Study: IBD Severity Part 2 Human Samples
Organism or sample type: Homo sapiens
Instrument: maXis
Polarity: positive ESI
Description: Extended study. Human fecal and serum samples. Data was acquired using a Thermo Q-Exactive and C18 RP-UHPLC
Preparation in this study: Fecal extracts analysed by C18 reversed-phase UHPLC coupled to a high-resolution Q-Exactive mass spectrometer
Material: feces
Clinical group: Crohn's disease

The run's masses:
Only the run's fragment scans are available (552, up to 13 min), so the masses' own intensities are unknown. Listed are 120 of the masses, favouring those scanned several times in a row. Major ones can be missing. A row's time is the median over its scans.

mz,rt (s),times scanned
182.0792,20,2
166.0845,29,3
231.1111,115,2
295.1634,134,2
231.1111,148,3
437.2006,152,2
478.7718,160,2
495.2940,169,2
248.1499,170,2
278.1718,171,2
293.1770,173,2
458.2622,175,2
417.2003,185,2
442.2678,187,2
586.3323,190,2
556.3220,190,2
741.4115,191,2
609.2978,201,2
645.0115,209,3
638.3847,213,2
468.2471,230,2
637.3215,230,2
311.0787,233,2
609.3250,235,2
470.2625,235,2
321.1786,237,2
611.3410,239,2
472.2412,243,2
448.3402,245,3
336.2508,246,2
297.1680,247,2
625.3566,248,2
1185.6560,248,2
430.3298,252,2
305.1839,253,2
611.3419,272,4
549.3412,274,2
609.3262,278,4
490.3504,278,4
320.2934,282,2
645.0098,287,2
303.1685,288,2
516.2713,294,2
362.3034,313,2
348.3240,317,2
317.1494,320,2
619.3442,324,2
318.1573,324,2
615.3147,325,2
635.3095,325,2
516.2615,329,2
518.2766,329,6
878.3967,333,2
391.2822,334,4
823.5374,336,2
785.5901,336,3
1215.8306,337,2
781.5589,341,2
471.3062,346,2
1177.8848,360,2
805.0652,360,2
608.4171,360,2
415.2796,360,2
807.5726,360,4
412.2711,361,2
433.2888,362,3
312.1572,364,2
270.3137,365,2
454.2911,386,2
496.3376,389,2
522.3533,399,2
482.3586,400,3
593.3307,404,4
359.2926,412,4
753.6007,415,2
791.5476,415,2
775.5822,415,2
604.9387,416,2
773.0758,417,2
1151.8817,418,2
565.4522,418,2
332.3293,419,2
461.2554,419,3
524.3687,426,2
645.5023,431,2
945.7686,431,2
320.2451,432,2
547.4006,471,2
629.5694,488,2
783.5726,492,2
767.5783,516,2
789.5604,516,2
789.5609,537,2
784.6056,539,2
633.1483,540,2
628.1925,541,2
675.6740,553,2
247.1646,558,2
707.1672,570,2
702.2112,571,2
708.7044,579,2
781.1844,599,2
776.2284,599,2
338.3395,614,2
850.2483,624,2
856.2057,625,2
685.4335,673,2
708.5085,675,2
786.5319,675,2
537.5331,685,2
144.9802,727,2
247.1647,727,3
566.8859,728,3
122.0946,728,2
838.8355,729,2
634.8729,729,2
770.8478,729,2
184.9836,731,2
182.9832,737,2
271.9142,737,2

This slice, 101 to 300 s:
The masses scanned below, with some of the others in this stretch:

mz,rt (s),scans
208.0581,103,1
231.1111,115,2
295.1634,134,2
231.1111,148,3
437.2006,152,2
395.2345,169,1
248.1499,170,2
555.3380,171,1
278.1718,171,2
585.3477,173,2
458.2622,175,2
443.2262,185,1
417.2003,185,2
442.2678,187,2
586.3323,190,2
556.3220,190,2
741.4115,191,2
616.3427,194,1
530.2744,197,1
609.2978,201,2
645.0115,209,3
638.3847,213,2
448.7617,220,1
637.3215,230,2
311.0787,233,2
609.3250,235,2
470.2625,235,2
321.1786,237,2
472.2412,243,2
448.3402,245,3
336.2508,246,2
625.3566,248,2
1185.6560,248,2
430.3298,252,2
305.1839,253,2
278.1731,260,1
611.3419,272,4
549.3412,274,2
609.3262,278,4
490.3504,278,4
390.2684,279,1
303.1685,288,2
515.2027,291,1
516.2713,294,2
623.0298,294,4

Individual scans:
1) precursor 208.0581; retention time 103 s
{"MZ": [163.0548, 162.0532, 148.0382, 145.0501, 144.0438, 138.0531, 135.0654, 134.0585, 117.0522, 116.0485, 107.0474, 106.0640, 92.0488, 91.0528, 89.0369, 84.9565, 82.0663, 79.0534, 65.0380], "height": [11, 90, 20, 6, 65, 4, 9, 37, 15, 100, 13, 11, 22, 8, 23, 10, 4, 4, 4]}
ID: C10H10NO4+; most likely C10H9NO4 as [M+H]+. No structure assigned. A better scan would help confirm this. (p = 0.82).
Peak assignments:
65.0380 = C5H5+
79.0534 = C6H7+
89.0369 = C7H5+
91.0528 = C7H7+
92.0488 = C6H6N+
106.0640 = C7H8N+
107.0474 = C7H7O+
116.0485 = C8H6N+ loss of C2H4O4
134.0585 = C8H8NO+ loss of C2H2O3
144.0438 = C9H6NO+ loss of CH2O2 + H2O
148.0382 = C8H6NO2+ loss of C2H4O2
162.0532 = C9H8NO2+ loss of CH2O2
Possible structures for C10H9NO4 [M+H]+ (probability):
2-(7-hydroxy-2-oxo-1,3-dihydroindol-3-yl)acetic acid, O=C(O)CC1C(=O)Nc2c(O)cccc21 11%
2-(6-hydroxy-2-oxo-1,3-dihydroindol-3-yl)acetic acid, O=C(O)CC1C(=O)Nc2cc(O)ccc21 4%
not listed 85%

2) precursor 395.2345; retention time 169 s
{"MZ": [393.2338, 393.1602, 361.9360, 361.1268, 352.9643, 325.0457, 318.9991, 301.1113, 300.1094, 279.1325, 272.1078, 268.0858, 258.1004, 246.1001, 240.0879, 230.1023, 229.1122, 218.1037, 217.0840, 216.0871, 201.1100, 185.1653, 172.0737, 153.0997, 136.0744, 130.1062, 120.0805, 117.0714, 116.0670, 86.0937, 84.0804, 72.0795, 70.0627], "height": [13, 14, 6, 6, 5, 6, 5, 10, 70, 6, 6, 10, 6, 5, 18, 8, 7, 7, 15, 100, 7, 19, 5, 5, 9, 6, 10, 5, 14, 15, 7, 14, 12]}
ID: Fragments with one fitting formula: 120.0805 C8H10N+, 84.0804 C5H10N+, 72.0795 C4H10N+. No confident formula. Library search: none.

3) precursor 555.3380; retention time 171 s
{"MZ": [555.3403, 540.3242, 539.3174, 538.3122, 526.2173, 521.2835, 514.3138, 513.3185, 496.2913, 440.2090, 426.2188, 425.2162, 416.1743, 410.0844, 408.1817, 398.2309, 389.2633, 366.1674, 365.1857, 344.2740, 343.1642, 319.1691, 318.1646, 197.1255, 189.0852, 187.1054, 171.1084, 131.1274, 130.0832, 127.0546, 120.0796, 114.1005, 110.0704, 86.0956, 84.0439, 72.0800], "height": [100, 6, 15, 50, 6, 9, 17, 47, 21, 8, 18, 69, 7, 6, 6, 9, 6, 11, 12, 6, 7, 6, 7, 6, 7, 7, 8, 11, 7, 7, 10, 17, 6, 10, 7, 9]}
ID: Precursor loses NH3 to 538.3122. Fragments with one fitting formula: 131.1274 C5H15N4+, 120.0796 C8H10N+, 114.1005 C5H12N3+, 86.0956 C5H12N+, 84.0439 C4H6NO+, 72.0800 C4H10N+. Tentative formulas, best first: C25H44FN8O5+, score 0.32. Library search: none.

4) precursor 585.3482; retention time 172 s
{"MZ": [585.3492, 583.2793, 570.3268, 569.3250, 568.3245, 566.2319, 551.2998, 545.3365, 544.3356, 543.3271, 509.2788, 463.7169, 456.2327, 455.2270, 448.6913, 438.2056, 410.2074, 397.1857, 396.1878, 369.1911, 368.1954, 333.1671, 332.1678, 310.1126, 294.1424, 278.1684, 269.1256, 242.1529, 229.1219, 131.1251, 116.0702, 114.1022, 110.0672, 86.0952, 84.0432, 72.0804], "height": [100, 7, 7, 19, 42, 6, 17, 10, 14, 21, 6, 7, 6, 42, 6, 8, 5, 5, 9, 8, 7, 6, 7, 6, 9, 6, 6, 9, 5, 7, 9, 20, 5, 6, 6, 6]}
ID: Fragments with one fitting formula: 116.0702 C5H10NO2+, 86.0952 C5H12N+, 84.0432 C4H6NO+, 72.0804 C4H10N+. No confident formula. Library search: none.

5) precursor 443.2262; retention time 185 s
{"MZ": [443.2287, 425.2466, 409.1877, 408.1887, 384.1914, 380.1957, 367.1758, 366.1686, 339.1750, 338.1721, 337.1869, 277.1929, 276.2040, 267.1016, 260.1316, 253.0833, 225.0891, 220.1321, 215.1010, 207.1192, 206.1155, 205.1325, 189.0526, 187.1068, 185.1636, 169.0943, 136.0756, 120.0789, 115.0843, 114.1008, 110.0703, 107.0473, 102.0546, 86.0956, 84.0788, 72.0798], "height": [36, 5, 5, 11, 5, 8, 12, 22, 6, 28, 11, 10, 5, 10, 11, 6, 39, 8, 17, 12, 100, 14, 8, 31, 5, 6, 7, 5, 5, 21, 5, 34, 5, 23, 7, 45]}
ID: Precursor loses H2O + NH3 to 408.1887. Fragments with one fitting formula: 136.0756 C8H10NO+, 114.1008 C5H12N3+, 86.0956 C5H12N+, 72.0798 C4H10N+. Tentative formulas, best first: C23H31N4O5+, score 0.22. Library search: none.

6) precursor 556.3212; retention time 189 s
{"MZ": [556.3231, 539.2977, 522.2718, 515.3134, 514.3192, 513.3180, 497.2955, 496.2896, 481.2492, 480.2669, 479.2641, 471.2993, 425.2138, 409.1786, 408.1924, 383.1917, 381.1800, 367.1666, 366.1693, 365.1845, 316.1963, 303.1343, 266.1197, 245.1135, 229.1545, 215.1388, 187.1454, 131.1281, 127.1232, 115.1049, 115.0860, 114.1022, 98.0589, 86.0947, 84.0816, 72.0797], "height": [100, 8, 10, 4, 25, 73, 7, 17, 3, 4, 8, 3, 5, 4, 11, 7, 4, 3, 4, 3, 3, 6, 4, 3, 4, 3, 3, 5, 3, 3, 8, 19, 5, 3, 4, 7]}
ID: Fragments with one fitting formula: 131.1281 C5H15N4+, 115.0860 C5H11N2O+, 72.0797 C4H10N+. No confident formula. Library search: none.

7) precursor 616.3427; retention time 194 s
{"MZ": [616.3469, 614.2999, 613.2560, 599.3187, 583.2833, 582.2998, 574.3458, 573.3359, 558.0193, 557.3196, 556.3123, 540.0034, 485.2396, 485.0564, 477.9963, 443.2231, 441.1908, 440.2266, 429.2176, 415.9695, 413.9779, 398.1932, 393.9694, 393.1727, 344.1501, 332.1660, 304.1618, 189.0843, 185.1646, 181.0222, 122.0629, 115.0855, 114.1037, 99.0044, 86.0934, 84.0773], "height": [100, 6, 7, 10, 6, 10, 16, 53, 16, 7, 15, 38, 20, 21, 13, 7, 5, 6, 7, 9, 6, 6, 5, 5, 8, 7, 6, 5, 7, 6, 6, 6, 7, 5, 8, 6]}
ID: Precursor loses HNCO to 573.3359. Fragments with one fitting formula: 115.0855 C5H11N2O+. No confident formula. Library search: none.

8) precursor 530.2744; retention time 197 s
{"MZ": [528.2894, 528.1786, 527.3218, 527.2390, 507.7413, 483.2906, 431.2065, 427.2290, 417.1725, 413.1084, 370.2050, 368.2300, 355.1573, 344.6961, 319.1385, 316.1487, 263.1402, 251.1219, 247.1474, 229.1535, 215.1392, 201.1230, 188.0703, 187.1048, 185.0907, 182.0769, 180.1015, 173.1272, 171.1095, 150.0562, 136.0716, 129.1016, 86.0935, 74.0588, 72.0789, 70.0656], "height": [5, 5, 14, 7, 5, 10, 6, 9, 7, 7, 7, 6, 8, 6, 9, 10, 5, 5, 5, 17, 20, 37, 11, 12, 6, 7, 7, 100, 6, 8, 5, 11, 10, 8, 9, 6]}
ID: Fragments with one fitting formula: 74.0588 C3H8NO+, 70.0656 C4H8N+. No confident formula. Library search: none.

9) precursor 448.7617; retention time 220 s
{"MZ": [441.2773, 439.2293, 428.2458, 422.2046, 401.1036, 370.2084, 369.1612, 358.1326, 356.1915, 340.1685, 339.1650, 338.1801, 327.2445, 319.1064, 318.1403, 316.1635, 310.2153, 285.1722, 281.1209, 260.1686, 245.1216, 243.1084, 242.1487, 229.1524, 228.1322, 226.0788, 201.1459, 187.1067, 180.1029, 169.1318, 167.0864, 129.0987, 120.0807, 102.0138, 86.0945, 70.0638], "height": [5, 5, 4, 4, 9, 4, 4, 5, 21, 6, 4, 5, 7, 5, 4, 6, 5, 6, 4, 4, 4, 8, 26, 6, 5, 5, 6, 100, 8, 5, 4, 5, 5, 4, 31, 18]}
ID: Fragments with one fitting formula: 86.0945 C5H12N+, 70.0638 C4H8N+. No confident formula. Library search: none.

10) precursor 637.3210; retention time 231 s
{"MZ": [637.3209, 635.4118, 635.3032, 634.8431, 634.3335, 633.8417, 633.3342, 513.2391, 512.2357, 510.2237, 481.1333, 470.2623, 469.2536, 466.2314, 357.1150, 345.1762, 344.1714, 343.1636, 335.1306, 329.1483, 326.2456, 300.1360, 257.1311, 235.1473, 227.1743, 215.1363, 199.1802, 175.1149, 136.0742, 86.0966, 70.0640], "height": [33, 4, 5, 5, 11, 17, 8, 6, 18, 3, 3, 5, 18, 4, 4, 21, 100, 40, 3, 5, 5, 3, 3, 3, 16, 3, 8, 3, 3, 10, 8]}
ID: Fragments with one fitting formula: 86.0966 C5H12N+, 70.0640 C4H8N+. No confident formula. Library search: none.

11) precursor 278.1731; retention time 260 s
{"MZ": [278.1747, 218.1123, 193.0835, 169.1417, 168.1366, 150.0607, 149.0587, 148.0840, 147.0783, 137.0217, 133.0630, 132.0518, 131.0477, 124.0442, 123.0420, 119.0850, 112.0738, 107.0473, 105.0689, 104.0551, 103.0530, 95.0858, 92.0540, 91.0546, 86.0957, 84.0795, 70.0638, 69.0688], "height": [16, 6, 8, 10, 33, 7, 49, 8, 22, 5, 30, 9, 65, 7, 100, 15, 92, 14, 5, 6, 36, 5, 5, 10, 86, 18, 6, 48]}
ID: Likely O=C(CCCCc1ccc(O)c(O)c1)N1CCCCC1 (C16H23NO3, [M+H]+). (p = 0.74). Class: Piperidines.
Peak assignments:
69.0688 = C5H9+
70.0638 = C4H8N+
84.0795 = C5H10N+ tetrahydropyridinium (piperidine type)
86.0957 = C5H12N+ (piece *N1CCCCC1)
91.0546 = C7H7+ benzyl/tropylium
95.0858 = C7H11+
103.0530 = C8H7+
105.0689 = C8H9+
107.0473 = C7H7O+ hydroxybenzyl
112.0738 = C6H10NO+ (piece *C(=O)N1CCCCC1)
119.0850 = C9H11+
123.0420 = C7H7O2+ (piece *Cc1ccc(O)c(O)c1)
131.0477 = C9H7O+
133.0630 = C9H9O+
137.0217 = C7H5O3+
147.0783 = C10H11O+
149.0587 = C9H9O2+
168.1366 = C10H18NO+ (piece *CCCCC(=O)N1CCCCC1)
193.0835 = C11H13O3+ (piece *C(=O)CCCCc1ccc(O)c(O)c1)
278.1747 = C16H24NO3+ (precursor)
Possible structures for C16H23NO3 [M+H]+ (probability):
O=C(CCCCc1ccc(O)c(O)c1)N1CCCCC1 74%
not listed 26%

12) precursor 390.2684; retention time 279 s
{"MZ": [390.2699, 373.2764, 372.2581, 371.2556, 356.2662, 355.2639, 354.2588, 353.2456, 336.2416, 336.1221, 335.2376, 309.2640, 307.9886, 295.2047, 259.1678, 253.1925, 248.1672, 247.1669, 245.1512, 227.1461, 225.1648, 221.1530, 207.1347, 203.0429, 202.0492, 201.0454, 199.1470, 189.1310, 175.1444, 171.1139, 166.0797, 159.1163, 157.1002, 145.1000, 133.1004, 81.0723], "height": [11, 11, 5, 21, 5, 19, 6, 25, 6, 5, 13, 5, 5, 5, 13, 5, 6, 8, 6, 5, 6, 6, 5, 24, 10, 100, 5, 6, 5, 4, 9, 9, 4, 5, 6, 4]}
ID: Best ion formula, uncertain: C24H37O4+. What was isolated is the M+1 isotope of that ion.

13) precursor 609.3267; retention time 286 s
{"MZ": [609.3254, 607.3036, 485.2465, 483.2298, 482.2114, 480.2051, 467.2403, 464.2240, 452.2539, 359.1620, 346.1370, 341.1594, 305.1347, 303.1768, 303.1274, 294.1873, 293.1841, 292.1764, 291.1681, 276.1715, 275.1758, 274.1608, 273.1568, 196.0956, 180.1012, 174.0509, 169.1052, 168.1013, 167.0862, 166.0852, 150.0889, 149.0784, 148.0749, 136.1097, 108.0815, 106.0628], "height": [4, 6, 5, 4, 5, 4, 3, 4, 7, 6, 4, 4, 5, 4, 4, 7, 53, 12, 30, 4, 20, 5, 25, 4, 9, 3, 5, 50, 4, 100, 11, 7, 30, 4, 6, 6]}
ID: C33H45N4O7+; most likely C33H44N4O7 as [M+H]+. No structure assigned. (p = 0.86). Class: Tetrapyrroles and derivatives.
Peak assignments:
148.0749 = C9H10NO+
166.0852 = C9H12NO2+
168.1013 = C9H14NO2+
180.1012 = C10H14NO2+
196.0956 = C10H14NO3+
273.1568 = C16H21N2O2+
275.1758 = C21H23+
291.1681 = C16H23N2O3+
293.1841 = C16H25N2O3+
303.1274 = C11H19N4O6+
305.1347 = C17H21O5+
346.1370 = C17H20N3O5+
359.1620 = C24H23O3+
482.2114 = C27H32NO7+
485.2465 = C28H37O7+
609.3254 = C33H45N4O7+ (precursor)
Possible structures for C33H44N4O7 [M+H]+ (probability):
CCC1=C(C)C(Cc2[nH]c(Cc3[nH]c(CC4NC(=O)C(C)=C4CCO)c(C)c3CCC(=O)O)c(CCC(=O)O)c2C)NC1=O 10%
not listed 90%

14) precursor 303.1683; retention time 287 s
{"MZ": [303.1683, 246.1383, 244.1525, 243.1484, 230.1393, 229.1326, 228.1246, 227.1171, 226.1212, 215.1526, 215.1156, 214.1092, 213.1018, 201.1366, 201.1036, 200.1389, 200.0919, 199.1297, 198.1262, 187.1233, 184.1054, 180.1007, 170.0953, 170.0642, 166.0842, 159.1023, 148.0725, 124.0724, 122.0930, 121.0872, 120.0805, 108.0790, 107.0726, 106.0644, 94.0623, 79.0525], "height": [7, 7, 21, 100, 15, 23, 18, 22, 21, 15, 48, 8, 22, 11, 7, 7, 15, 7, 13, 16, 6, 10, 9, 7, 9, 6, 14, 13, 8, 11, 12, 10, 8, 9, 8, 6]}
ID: Tentatively CCC1=C(C)C(=O)NC1=Cc1[nH]c(C)c(CCC(=O)O)c1C or a related isomer (C17H22N2O3, [M+H]+). (p = 0.51). Class: Tetrapyrroles and derivatives.
Peak assignments:
79.0525 = C6H7+
106.0644 = C7H8N+
108.0790 = C7H10N+
120.0805 = C8H10N+
121.0872 = C8H11N+•
166.0842 = C9H12NO2+
170.0953 = C12H12N+
180.1007 = C10H14NO2+
198.1262 = C14H16N+
200.0919 = C12H12N2O+•
201.1366 = C13H17N2+
213.1018 = C13H13N2O+ loss of C4H10O2
215.1156 = C13H15N2O+ loss of C4H8O2
215.1526 = C14H19N2+ loss of C3H4O3
226.1212 = C15H16NO+ loss of C2H7NO2
227.1171 = C14H15N2O+ loss of C3H8O2
228.1246 = C14H16N2O+•
229.1326 = C14H17N2O+ loss of C3H6O2
230.1393 = C14H18N2O+•
243.1484 = C15H19N2O+ loss of C2H4O2
303.1683 = C17H23N2O3+ (precursor)
Possible structures for C17H22N2O3 [M+H]+ (probability):
CCC1=C(C)C(=O)NC1=Cc1[nH]c(C)c(CCC(=O)O)c1C 20%
CCC1=C(CC)C(=Cc2[nH]cc(CCC(=O)O)c2C)NC1=O 4%
CCC1=C(C)C(=O)NC1=Cc1cc(C)c(CCCC(=O)O)[nH]1 3%
not listed 73%

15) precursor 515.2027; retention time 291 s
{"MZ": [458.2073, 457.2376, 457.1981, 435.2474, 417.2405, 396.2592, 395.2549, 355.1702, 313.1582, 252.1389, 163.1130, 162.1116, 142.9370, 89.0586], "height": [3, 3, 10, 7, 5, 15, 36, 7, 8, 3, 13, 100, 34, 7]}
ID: Fragments with one fitting formula: 162.1116 C7H16NO3+, 89.0586 C4H9O2+. No confident formula. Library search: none.

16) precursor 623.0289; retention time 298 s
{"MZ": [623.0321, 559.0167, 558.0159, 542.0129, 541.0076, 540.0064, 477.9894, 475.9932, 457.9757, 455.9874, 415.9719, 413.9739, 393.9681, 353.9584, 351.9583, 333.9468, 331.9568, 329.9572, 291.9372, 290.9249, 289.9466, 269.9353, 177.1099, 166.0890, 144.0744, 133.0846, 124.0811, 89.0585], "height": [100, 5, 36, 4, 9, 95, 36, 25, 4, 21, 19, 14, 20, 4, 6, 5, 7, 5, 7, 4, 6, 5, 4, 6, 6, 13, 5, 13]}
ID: Fragments with one fitting formula: 144.0744 C5H10N3O2+, 89.0585 C4H9O2+. No confident formula. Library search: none.

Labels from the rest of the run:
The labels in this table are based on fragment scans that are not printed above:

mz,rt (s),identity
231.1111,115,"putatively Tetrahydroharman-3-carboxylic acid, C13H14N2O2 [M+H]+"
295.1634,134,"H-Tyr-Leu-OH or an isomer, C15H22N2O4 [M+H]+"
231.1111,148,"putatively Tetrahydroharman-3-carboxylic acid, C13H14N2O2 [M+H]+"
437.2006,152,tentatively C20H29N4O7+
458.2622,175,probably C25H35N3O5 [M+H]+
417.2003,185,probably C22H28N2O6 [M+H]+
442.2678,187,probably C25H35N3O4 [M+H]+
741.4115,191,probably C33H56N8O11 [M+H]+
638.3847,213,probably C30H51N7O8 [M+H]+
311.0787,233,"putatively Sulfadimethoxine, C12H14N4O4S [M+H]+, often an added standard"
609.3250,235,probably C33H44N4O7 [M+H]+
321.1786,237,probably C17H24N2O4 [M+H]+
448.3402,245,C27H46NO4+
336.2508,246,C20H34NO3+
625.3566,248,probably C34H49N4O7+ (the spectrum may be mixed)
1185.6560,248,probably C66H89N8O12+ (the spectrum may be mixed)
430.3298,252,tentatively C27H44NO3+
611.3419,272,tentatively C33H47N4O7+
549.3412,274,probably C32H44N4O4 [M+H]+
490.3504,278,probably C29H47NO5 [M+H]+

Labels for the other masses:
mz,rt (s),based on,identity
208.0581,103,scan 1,probably C10H9NO4 [M+H]+
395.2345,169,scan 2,unassigned
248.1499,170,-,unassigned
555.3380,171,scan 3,unassigned
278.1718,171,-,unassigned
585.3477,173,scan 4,unassigned
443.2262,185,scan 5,unassigned
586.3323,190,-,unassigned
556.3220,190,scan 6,unassigned
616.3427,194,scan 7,unassigned
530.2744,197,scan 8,unassigned
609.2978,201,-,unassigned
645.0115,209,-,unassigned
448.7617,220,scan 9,unassigned
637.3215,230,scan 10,unassigned
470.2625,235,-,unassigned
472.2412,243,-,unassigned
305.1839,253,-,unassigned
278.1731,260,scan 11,"likely O=C(CCCCc1ccc(O)c(O)c1)N1CCCCC1, C16H23NO3 [M+H]+"
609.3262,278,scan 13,probably C33H44N4O7 [M+H]+
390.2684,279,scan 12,perhaps an isotope peak of C24H37O4+
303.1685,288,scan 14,"tentatively CCC1=C(C)C(=O)NC1=Cc1[nH]c(C)c(CCC(=O)O)c1C or an isomer, C17H22N2O3 [M+H]+"
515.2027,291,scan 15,unassigned
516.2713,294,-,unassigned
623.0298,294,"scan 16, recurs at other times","unassigned (perhaps background, or a peak's tail)"